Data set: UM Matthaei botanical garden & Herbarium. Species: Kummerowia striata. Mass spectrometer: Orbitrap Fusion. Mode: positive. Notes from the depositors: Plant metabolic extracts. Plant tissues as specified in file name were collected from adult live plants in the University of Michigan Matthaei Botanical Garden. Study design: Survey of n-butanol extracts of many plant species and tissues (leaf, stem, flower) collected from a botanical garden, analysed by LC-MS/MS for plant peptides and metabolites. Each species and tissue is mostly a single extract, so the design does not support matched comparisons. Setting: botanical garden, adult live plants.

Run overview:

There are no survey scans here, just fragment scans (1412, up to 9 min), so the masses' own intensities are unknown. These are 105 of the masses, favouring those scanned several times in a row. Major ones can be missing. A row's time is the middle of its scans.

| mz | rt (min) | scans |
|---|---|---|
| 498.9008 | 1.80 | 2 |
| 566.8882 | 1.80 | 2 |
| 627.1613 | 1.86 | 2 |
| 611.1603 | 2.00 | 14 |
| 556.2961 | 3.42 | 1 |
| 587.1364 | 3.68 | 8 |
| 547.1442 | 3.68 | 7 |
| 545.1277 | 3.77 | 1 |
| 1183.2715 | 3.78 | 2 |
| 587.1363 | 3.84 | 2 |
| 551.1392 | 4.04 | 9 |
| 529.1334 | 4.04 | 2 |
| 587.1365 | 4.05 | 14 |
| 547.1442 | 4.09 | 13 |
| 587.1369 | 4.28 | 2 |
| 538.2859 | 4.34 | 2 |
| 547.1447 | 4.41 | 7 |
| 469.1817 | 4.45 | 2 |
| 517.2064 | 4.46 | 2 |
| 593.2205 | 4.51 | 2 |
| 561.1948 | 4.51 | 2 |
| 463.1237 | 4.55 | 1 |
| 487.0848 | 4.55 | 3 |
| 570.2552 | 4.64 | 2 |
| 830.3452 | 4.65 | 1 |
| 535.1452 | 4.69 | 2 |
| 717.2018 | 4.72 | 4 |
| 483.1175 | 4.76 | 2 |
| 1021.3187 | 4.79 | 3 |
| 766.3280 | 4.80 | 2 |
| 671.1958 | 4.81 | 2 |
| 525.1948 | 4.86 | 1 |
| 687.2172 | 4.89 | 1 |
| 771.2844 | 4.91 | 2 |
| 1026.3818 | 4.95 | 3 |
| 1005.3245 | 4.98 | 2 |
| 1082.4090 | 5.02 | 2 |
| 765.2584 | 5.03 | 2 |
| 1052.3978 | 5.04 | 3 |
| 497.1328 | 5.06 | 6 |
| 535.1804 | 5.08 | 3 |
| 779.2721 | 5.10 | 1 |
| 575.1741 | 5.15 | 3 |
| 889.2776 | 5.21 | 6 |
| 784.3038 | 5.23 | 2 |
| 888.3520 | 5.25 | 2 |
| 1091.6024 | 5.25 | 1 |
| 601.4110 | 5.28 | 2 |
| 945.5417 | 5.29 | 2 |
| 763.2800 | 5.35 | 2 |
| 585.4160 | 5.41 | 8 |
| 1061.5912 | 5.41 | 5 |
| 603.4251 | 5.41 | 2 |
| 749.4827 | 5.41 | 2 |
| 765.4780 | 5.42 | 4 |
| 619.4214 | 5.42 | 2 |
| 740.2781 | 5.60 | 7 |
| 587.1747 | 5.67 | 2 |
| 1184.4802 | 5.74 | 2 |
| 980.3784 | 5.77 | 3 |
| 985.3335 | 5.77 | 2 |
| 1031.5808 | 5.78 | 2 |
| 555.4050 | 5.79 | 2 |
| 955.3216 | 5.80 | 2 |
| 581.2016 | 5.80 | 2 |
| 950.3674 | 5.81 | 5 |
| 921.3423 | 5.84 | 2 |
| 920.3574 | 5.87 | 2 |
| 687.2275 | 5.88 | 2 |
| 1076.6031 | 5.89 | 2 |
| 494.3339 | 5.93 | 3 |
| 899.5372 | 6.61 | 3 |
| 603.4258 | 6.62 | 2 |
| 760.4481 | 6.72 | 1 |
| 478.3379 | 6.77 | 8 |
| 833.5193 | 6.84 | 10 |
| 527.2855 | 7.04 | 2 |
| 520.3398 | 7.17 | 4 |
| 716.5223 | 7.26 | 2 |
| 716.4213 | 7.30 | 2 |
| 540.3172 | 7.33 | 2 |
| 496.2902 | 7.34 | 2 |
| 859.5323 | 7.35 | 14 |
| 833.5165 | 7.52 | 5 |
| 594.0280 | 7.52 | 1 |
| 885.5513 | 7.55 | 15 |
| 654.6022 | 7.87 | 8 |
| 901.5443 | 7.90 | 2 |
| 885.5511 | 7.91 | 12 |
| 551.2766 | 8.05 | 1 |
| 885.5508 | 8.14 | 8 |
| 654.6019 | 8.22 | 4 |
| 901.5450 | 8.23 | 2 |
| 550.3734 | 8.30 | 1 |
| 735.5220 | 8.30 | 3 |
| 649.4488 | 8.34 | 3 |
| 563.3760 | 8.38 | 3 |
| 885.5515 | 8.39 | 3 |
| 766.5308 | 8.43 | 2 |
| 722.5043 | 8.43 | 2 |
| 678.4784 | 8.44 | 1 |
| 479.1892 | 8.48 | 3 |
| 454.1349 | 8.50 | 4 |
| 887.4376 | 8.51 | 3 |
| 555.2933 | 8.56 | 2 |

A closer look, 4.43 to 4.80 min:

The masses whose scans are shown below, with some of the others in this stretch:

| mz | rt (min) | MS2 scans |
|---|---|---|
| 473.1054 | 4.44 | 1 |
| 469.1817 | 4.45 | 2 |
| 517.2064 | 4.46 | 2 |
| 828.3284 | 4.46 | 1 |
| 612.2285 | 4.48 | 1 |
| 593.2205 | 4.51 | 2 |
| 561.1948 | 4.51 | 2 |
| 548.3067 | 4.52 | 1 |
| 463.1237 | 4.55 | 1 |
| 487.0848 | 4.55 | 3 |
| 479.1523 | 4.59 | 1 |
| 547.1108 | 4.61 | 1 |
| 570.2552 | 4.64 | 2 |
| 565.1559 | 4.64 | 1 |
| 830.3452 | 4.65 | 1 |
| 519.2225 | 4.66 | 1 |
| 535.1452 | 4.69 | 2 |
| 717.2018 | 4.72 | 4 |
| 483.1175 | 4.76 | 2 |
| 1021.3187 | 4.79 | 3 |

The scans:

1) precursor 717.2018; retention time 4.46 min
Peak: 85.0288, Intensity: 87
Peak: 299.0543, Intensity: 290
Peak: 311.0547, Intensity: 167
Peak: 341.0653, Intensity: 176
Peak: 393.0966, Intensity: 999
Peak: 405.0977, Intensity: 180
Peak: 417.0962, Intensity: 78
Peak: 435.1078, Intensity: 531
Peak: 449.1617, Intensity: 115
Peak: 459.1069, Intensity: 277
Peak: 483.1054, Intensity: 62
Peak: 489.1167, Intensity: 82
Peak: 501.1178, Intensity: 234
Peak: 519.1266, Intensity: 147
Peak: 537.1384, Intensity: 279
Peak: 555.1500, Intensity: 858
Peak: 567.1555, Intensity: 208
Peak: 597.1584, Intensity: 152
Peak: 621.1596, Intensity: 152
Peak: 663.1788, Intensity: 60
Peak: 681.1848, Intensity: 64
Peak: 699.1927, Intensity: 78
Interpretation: Likely formula C34H36O17 ([M+H]+, ion C34H37O17+). (p = 0.81). Class: Flavonoids.
Peaks:
- m/z 85.0288 C4H5O2+
- m/z 299.0543 C16H11O6+
- m/z 311.0547 C17H11O6+
- m/z 341.0653 C18H13O7+
- m/z 393.0966 C22H17O7+
- m/z 405.0977 C23H17O7+
- m/z 417.0962 C24H17O7+
- m/z 435.1078 C24H19O8+
- m/z 449.1617 C26H25O7+
- m/z 459.1069 C26H19O8+
- m/z 489.1167 C27H21O9+
- m/z 519.1266 C28H23O10+ (C6H14O7 lost)
- m/z 537.1384 C28H25O11+ (C6H12O6 lost)
- m/z 555.1500 C28H27O12+ (C6H10O5 lost)
- m/z 567.1555 C22H31O17+ (C12H6 lost)
- m/z 597.1584 C30H29O13+ (C4H8O4 lost)
- m/z 621.1596 C32H29O13+
- m/z 681.1848 C34H33O15+ (2 H2O lost)
- m/z 699.1927 C34H35O16+ (H2O lost)

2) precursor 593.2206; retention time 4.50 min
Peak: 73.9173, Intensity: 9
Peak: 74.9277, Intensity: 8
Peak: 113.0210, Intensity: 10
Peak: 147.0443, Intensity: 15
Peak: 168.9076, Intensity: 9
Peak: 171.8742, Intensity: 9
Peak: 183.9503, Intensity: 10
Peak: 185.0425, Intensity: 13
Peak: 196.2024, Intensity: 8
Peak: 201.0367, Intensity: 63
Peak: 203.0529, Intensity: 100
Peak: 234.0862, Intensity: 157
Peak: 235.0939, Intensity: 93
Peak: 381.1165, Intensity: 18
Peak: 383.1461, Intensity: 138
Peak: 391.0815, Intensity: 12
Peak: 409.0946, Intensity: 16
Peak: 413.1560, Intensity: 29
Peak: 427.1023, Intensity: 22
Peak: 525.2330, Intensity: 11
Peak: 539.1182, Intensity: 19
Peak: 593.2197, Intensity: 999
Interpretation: Tentatively Rourinoside, COc1cc(C(OC2OC(CO)C(O)C(O)C2O)C(CO)Oc2c(OC)cc(CCCO)cc2OC)ccc1O or a related isomer (C27H38O13, [M+Na]+). (p = 0.52). Class: Lignan glycosides.
Structure candidates for C27H38O13 [M+Na]+, most likely first:
- 42% Rourinoside, COc1cc(C(OC2OC(CO)C(O)C(O)C2O)C(CO)Oc2c(OC)cc(CCCO)cc2OC)ccc1O
- 58% not listed
Peaks:
- m/z 113.0210 C3H6NaO3+
- m/z 147.0443 C9H7O2+
- m/z 185.0425 C6H10NaO5+
- m/z 201.0367 C6H10NaO6+
- m/z 203.0529 C6H12NaO6+
- m/z 234.0862 C11H15NaO4+•
- m/z 235.0939 C11H16NaO4+
- m/z 383.1461 C20H24NaO6+
- m/z 409.0946 C13H22NaO13+ (C14H16 lost)
- m/z 413.1560 C21H26NaO7+ (C6H12O6 lost)
- m/z 593.2197 C27H38NaO13+ precursor

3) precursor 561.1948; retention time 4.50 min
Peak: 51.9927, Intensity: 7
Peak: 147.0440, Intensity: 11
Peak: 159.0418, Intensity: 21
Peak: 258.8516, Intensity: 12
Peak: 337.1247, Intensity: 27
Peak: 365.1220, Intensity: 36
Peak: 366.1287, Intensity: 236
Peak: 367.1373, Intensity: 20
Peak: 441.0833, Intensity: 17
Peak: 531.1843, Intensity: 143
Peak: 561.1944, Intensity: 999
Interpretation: Likely formula C26H34O12 ([M+Na]+, ion C26H34NaO12+). (p = 0.94).
Structure candidates for C26H34O12 [M+Na]+, most likely first:
- 14% COc1cc(C(=O)C(CO)Oc2ccc(CCCOC3OC(CO)C(O)C(O)C3O)cc2OC)ccc1O (in silico)
- 86% not listed
Peaks:
- m/z 147.0440 C9H7O2+
- m/z 159.0418 C8H8NaO2+
- m/z 337.1247 C15H22NaO7+
- m/z 366.1287 C16H23NaO8+•
- m/z 531.1843 C25H32NaO11+ (CH2O lost)
- m/z 561.1944 C26H34NaO12+ precursor

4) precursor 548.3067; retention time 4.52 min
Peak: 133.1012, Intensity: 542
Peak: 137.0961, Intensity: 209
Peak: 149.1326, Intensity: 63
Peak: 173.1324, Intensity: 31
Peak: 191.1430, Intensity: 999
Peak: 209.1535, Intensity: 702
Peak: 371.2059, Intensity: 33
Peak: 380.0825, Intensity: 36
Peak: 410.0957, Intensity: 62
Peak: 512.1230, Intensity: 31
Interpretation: Likely formula C26H42O11 ([M+NH4]+, ion C26H46NO11+). (p = 0.99). Class: Fatty Acyls.
Peaks:
- m/z 133.1012 C10H13+
- m/z 137.0961 C9H13O+
- m/z 149.1326 C11H17+
- m/z 191.1430 C13H19O+
- m/z 209.1535 C13H21O2+

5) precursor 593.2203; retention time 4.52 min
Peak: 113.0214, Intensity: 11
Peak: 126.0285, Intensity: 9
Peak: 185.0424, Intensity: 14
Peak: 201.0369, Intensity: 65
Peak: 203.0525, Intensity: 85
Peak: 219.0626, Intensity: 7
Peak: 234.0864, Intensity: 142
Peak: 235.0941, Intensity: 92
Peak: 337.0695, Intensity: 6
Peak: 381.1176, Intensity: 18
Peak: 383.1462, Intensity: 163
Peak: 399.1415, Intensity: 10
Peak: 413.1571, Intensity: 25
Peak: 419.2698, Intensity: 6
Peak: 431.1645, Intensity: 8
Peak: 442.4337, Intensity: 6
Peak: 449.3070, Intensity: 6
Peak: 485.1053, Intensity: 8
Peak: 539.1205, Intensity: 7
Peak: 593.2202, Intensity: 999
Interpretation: Tentatively Rourinoside, COc1cc(C(OC2OC(CO)C(O)C(O)C2O)C(CO)Oc2c(OC)cc(CCCO)cc2OC)ccc1O or a related isomer (C27H38O13, [M+Na]+). (p = 0.52). Class: Lignan glycosides.
Structure candidates for C27H38O13 [M+Na]+, most likely first:
- 42% Rourinoside, COc1cc(C(OC2OC(CO)C(O)C(O)C2O)C(CO)Oc2c(OC)cc(CCCO)cc2OC)ccc1O
- 58% not listed
Peaks:
- m/z 113.0214 C3H6NaO3+
- m/z 185.0424 C6H10NaO5+
- m/z 201.0369 C6H10NaO6+
- m/z 203.0525 C6H12NaO6+
- m/z 219.0626 C10H12NaO4+
- m/z 234.0864 C11H15NaO4+•
- m/z 235.0941 C11H16NaO4+
- m/z 383.1462 C20H24NaO6+
- m/z 399.1415 C20H24NaO7+ (C7H14O6 lost)
- m/z 413.1571 C21H26NaO7+ (C6H12O6 lost)
- m/z 593.2202 C27H38NaO13+ precursor

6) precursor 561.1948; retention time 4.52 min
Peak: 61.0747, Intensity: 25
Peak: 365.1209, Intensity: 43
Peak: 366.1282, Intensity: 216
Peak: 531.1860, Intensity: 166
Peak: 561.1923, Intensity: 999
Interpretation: Likely formula C26H34O12 ([M+Na]+, ion C26H34NaO12+). (p = 0.93).
Structure candidates for C26H34O12 [M+Na]+, most likely first:
- 14% COc1cc(C(=O)C(CO)Oc2ccc(CCCOC3OC(CO)C(O)C(O)C3O)cc2OC)ccc1O (in silico)
- 86% not listed
Peaks:
- m/z 365.1209 C16H22NaO8+ (C10H12O4 lost)
- m/z 366.1282 C16H23NaO8+•
- m/z 531.1860 C25H32NaO11+ (CH2O lost)
- m/z 561.1923 C26H34NaO12+ precursor

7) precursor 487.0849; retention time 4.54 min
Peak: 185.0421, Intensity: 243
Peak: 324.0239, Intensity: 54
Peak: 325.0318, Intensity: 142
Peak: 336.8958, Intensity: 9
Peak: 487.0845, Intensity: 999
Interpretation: Tentatively Hyperoside, O=c1c(OC2OC(CO)C(O)C(O)C2O)c(-c2ccc(O)c(O)c2)oc2cc(O)cc(O)c12 or a related isomer (C21H20O12, [M+Na]+). (p = 0.65). Class: Flavonoids.
Peaks:
- m/z 185.0421 C6H10NaO5+
- m/z 324.0239 C15H9NaO7+•
- m/z 325.0318 C15H10NaO7+ (C6H10O5 lost)
- m/z 487.0845 C21H20NaO12+ precursor

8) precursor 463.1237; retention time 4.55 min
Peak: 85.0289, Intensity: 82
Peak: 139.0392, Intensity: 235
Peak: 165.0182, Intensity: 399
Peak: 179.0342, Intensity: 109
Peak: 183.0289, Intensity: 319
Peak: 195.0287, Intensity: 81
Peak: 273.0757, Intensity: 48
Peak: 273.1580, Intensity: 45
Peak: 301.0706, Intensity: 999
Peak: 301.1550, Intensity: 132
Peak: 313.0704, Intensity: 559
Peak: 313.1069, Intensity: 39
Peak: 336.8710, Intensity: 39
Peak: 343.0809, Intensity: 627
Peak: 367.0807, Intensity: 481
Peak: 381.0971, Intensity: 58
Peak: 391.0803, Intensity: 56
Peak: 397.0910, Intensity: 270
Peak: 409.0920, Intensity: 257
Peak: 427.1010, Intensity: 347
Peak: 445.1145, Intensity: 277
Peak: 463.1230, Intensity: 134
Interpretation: Composition C22H23O11+; not identified further. (p = 1.00).
Peaks:
- m/z 85.0289 C4H5O2+
- m/z 139.0392 C7H7O3+
- m/z 165.0182 C8H5O4+
- m/z 179.0342 C9H7O4+
- m/z 183.0289 C8H7O5+
- m/z 195.0287 C9H7O5+
- m/z 273.0757 C15H13O5+ (C7H10O6 lost)
- m/z 301.0706 C16H13O6+ (C6H10O5 lost)
- m/z 313.0704 C17H13O6+ (C5H10O5 lost)
- m/z 343.0809 C18H15O7+ (C4H8O4 lost)
- m/z 367.0807 C20H15O7+
- m/z 381.0971 C21H17O7+
- m/z 391.0803 C22H15O7+
- m/z 397.0910 C21H17O8+
- m/z 409.0920 C22H17O8+ (3 H2O lost)
- m/z 427.1010 C22H19O9+ (2 H2O lost)
- m/z 445.1145 C22H21O10+ (H2O lost)
- m/z 463.1230 C22H23O11+ precursor

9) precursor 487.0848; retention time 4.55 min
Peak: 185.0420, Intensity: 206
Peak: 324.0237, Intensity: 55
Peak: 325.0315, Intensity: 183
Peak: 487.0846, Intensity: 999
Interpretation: Tentatively Hyperoside, O=c1c(OC2OC(CO)C(O)C(O)C2O)c(-c2ccc(O)c(O)c2)oc2cc(O)cc(O)c12 or a related isomer (C21H20O12, [M+Na]+). (p = 0.65). Class: Flavonoids.
Peaks:
- m/z 185.0420 C6H10NaO5+
- m/z 324.0237 C15H9NaO7+•
- m/z 325.0315 C15H10NaO7+ (C6H10O5 lost)
- m/z 487.0846 C21H20NaO12+ precursor

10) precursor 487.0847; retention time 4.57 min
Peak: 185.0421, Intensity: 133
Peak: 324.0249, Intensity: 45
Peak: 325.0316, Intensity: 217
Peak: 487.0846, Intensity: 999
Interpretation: Tentatively Hyperoside, O=c1c(OC2OC(CO)C(O)C(O)C2O)c(-c2ccc(O)c(O)c2)oc2cc(O)cc(O)c12 or a related isomer (C21H20O12, [M+Na]+). (p = 0.65).
Peaks:
- m/z 185.0421 C6H10NaO5+
- m/z 324.0249 C15H9NaO7+•
- m/z 325.0316 C15H10NaO7+ (C6H10O5 lost)
- m/z 487.0846 C21H20NaO12+ precursor

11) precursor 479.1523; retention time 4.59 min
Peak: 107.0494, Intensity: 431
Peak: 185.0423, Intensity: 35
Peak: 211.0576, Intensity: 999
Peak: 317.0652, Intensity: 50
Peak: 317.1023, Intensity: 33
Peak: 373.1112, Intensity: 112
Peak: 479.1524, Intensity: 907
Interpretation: Tentative composition C21H28NaO11+. (p = 0.86).
Peaks:
- m/z 107.0494 C7H7O+
- m/z 211.0576 C8H12NaO5+
- m/z 373.1112 C14H22NaO10+ (C7H6O lost)
- m/z 479.1524 C21H28NaO11+ precursor

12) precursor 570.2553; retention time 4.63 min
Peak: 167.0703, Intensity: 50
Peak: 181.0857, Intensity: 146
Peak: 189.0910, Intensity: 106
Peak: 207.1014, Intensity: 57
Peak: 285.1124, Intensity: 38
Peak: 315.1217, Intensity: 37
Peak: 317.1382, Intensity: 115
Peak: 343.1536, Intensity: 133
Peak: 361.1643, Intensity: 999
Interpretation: Tentatively COc1cc(C2Oc3c(OC)cc(CCCO)cc3C2COC2OC(CO)C(O)C(O)C2O)cc(OC)c1O or a related isomer (C27H36O12, [M+NH4]+). (p = 0.52).
Peaks:
- m/z 167.0703 C9H11O3+
- m/z 181.0857 C10H13O3+
- m/z 189.0910 C12H13O2+
- m/z 207.1014 C12H15O3+
- m/z 317.1382 C18H21O5+
- m/z 343.1536 C20H23O5+
- m/z 361.1643 C20H25O6+

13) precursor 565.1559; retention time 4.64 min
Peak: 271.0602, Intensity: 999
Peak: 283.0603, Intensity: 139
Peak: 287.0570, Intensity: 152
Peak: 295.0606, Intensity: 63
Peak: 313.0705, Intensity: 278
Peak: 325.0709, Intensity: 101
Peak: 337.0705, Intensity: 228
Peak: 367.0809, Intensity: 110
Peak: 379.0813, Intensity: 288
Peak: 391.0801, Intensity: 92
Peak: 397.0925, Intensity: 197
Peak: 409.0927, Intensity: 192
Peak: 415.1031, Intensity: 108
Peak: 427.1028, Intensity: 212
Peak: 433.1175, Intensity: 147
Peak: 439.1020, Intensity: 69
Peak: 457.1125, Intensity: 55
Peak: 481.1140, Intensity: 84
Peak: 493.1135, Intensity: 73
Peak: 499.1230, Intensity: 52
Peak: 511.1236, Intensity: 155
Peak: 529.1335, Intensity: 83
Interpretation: Likely formula C26H28O14 ([M+H]+, ion C26H29O14+). (p = 0.96).
Peaks:
- m/z 271.0602 C15H11O5+
- m/z 283.0603 C16H11O5+
- m/z 295.0606 C17H11O5+
- m/z 313.0705 C17H13O6+
- m/z 325.0709 C18H13O6+
- m/z 337.0705 C19H13O6+
- m/z 367.0809 C20H15O7+ (C6H14O7 lost)
- m/z 397.0925 C21H17O8+ (C5H12O6 lost)
- m/z 415.1031 C21H19O9+ (C5H10O5 lost)
- m/z 427.1028 C22H19O9+ (C4H10O5 lost)
- m/z 439.1020 C23H19O9+
- m/z 457.1125 C23H21O10+ (C3H8O4 lost)
- m/z 481.1140 C25H21O10+
- m/z 493.1135 C26H21O10+
- m/z 499.1230 C25H23O11+
- m/z 511.1236 C26H23O11+ (3 H2O lost)
- m/z 529.1335 C26H25O12+ (2 H2O lost)

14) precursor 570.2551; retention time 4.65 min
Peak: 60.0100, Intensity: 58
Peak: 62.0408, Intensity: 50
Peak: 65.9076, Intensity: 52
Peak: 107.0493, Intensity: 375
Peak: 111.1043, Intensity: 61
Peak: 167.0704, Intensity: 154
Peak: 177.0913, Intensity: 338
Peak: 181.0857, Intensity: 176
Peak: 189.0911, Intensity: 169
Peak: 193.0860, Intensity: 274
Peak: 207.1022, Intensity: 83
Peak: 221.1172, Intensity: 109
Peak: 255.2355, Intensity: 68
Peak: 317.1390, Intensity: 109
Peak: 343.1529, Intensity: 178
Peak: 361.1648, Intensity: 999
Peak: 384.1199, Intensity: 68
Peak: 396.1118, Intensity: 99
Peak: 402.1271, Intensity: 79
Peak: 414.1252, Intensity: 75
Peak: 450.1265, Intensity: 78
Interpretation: Tentatively COc1cc(C2Oc3c(OC)cc(CCCO)cc3C2COC2OC(CO)C(O)C(O)C2O)cc(OC)c1O or a related isomer (C27H36O12, [M+NH4]+). (p = 0.52). Class: 2-arylbenzofuran flavonoids.
Structure candidates for C27H36O12 [M+NH4]+, most likely first:
- 41% COc1cc(C2Oc3c(OC)cc(CCCO)cc3C2COC2OC(CO)C(O)C(O)C2O)cc(OC)c1O
- 59% not listed
Peaks:
- m/z 107.0493 C7H7O+
- m/z 167.0704 C9H11O3+
- m/z 177.0913 C11H13O2+
- m/z 181.0857 C10H13O3+
- m/z 189.0911 C12H13O2+
- m/z 193.0860 C11H13O3+
- m/z 207.1022 C12H15O3+
- m/z 221.1172 C13H17O3+
- m/z 317.1390 C18H21O5+
- m/z 343.1529 C20H23O5+
- m/z 361.1648 C20H25O6+

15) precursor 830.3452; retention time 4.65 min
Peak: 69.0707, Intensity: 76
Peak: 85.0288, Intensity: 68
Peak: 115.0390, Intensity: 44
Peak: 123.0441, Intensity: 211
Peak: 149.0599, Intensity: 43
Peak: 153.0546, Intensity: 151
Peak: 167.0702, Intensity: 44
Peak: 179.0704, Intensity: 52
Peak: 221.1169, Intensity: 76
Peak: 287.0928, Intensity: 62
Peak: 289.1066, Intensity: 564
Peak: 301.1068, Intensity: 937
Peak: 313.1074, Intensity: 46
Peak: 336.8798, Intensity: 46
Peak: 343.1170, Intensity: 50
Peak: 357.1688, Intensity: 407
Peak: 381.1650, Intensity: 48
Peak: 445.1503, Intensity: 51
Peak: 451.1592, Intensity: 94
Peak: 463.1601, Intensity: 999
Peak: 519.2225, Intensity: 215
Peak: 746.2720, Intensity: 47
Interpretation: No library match. No formula scored well. Small ions: 85.0288 C4H5O2+, 69.0707 C5H9+.

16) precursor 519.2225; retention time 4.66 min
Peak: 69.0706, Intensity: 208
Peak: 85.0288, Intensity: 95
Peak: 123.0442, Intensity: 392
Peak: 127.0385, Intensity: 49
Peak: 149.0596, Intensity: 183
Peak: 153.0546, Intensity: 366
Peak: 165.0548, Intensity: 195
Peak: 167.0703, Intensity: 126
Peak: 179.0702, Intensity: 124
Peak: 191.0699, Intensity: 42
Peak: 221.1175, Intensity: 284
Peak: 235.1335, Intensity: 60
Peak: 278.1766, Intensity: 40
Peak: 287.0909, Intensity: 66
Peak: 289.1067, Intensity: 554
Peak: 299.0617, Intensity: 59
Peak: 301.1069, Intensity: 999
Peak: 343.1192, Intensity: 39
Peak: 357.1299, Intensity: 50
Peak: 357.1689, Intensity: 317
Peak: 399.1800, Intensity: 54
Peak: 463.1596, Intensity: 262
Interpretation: Tentative composition C27H35O10+. (p = 0.83).
Peaks:
- m/z 69.0706 C5H9+
- m/z 85.0288 C4H5O2+
- m/z 123.0442 C7H7O2+
- m/z 127.0385 C6H7O3+
- m/z 149.0596 C9H9O2+
- m/z 153.0546 C8H9O3+
- m/z 165.0548 C9H9O3+
- m/z 167.0703 C9H11O3+
- m/z 179.0702 C10H11O3+
- m/z 191.0699 C11H11O3+
- m/z 221.1175 C13H17O3+
- m/z 235.1335 C14H19O3+
- m/z 287.0909 C16H15O5+
- m/z 289.1067 C16H17O5+
- m/z 301.1069 C17H17O5+
- m/z 357.1689 C21H25O5+ (C6H10O5 lost)
- m/z 399.1800 C23H27O6+ (C4H8O4 lost)
- m/z 463.1596 C23H27O10+ (C4H8 lost)

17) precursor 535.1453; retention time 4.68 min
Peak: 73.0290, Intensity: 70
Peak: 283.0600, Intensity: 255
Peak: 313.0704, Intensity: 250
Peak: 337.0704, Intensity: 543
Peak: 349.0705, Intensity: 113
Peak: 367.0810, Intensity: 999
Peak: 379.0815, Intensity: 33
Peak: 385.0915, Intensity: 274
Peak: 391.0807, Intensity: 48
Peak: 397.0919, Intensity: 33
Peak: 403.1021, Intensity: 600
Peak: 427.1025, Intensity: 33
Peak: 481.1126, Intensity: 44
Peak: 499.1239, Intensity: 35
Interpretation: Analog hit: Isovitexin 2''-O-arabinoside | O=c1cc(-c2ccc(O)cc2)oc2cc(O)c(C3OC(CO)C(O)C(O)C3OC3OCC(O)C(O)C3O)c(O)c12 | [M+H]+ | delta -30.0106 | -CH2O. That gives C25H26O13 ([M+H]+). The scaffold is a hypothesis.
Peaks:
- m/z 73.0290 C3H5O2+
- m/z 283.0600 C16H11O5+
- m/z 313.0704 C17H13O6+
- m/z 337.0704 C19H13O6+ (C6H14O7 lost)
- m/z 367.0810 C20H15O7+ (C5H12O6 lost)
- m/z 385.0915 C20H17O8+ (C5H10O5 lost)
- m/z 397.0919 C21H17O8+ (C4H10O5 lost)
- m/z 403.1021 C20H19O9+ (C5H8O4 lost)

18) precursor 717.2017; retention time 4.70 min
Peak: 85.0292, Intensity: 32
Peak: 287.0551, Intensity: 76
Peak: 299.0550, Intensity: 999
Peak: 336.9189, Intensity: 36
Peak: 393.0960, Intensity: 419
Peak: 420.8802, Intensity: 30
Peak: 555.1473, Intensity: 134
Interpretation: Likely formula C34H36O17 ([M+H]+, ion C34H37O17+). (p = 0.98). Class: Flavonoids.
Peaks:
- m/z 287.0551 C15H11O6+
- m/z 299.0550 C16H11O6+
- m/z 393.0960 C22H17O7+
- m/z 555.1473 C28H27O12+ (C6H10O5 lost)

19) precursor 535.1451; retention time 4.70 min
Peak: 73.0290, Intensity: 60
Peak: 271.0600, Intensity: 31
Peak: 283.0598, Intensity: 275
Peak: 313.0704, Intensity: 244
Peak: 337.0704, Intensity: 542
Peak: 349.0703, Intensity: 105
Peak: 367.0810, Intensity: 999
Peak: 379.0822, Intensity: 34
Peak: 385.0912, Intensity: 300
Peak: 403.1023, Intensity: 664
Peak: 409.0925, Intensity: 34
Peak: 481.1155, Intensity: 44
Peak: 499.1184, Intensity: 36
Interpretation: Level 3: related to the [M+H]+ ion of Isovitexin 2''-O-arabinoside, O=c1cc(-c2ccc(O)cc2)oc2cc(O)c(C3OC(CO)C(O)C(O)C3OC3OCC(O)C(O)C3O)c(O)c12, with -CH2O (-30.0106 Da). Likely C25H26O13, observed as [M+H]+. The formula is firmer than the structure.
Peaks:
- m/z 73.0290 C3H5O2+
- m/z 271.0600 C15H11O5+
- m/z 283.0598 C16H11O5+
- m/z 313.0704 C17H13O6+
- m/z 337.0704 C19H13O6+ (C6H14O7 lost)
- m/z 367.0810 C20H15O7+ (C5H12O6 lost)
- m/z 385.0912 C20H17O8+ (C5H10O5 lost)
- m/z 403.1023 C20H19O9+ (C5H8O4 lost)

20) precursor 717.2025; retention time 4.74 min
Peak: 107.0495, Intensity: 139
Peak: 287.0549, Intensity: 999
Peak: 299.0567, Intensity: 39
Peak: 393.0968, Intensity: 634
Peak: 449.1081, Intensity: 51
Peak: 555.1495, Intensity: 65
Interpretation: Tentative composition C34H37O17+. (p = 0.60).
Peaks:
- m/z 107.0495 C7H7O+
- m/z 287.0549 C15H11O6+
- m/z 393.0968 C22H17O7+
- m/z 449.1081 C21H21O11+
- m/z 555.1495 C28H27O12+ (C6H10O5 lost)

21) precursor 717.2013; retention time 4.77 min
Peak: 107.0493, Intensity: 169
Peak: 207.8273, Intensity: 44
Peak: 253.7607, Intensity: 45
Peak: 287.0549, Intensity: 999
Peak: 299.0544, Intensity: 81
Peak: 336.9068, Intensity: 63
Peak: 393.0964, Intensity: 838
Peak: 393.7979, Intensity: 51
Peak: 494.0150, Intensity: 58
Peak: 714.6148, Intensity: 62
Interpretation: Tentative composition C34H37O17+. (p = 0.60).
Peaks:
- m/z 107.0493 C7H7O+
- m/z 287.0549 C15H11O6+
- m/z 299.0544 C16H11O6+
- m/z 393.0964 C22H17O7+

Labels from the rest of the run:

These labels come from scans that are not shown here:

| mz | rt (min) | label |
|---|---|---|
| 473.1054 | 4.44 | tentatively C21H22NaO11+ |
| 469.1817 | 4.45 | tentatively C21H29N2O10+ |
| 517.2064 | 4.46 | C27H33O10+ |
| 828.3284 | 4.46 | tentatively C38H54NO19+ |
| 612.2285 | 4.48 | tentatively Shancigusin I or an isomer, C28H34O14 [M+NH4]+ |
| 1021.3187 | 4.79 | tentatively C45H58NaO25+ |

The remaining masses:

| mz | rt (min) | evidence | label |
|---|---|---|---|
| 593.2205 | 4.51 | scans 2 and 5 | tentatively Rourinoside or an isomer, C27H38O13 [M+Na]+ |
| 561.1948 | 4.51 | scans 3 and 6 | probably C26H34O12 [M+Na]+ |
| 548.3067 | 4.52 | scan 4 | probably C26H42O11 [M+NH4]+ |
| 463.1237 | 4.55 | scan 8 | C22H23O11+ |
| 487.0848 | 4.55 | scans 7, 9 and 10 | tentatively Hyperoside or an isomer, C21H20O12 [M+Na]+ |
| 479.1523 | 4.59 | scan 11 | tentatively C21H28NaO11+ |
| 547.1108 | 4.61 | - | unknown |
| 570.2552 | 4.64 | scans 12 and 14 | tentatively COc1cc(C2Oc3c(OC)cc(CCCO)cc3C2COC2OC(CO)C(O)C(O)C2O)cc(OC)c1O or an isomer, C27H36O12 [M+NH4]+ |
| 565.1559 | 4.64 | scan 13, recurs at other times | probably C26H28O14 [M+H]+ (perhaps background, or a peak's tail) |
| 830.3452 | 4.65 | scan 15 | unknown |
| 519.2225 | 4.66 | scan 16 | tentatively C27H35O10+ |
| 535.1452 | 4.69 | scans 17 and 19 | probably C25H26O13 [M+H]+ |
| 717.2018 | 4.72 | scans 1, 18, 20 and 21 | probably C34H36O17 [M+H]+ |
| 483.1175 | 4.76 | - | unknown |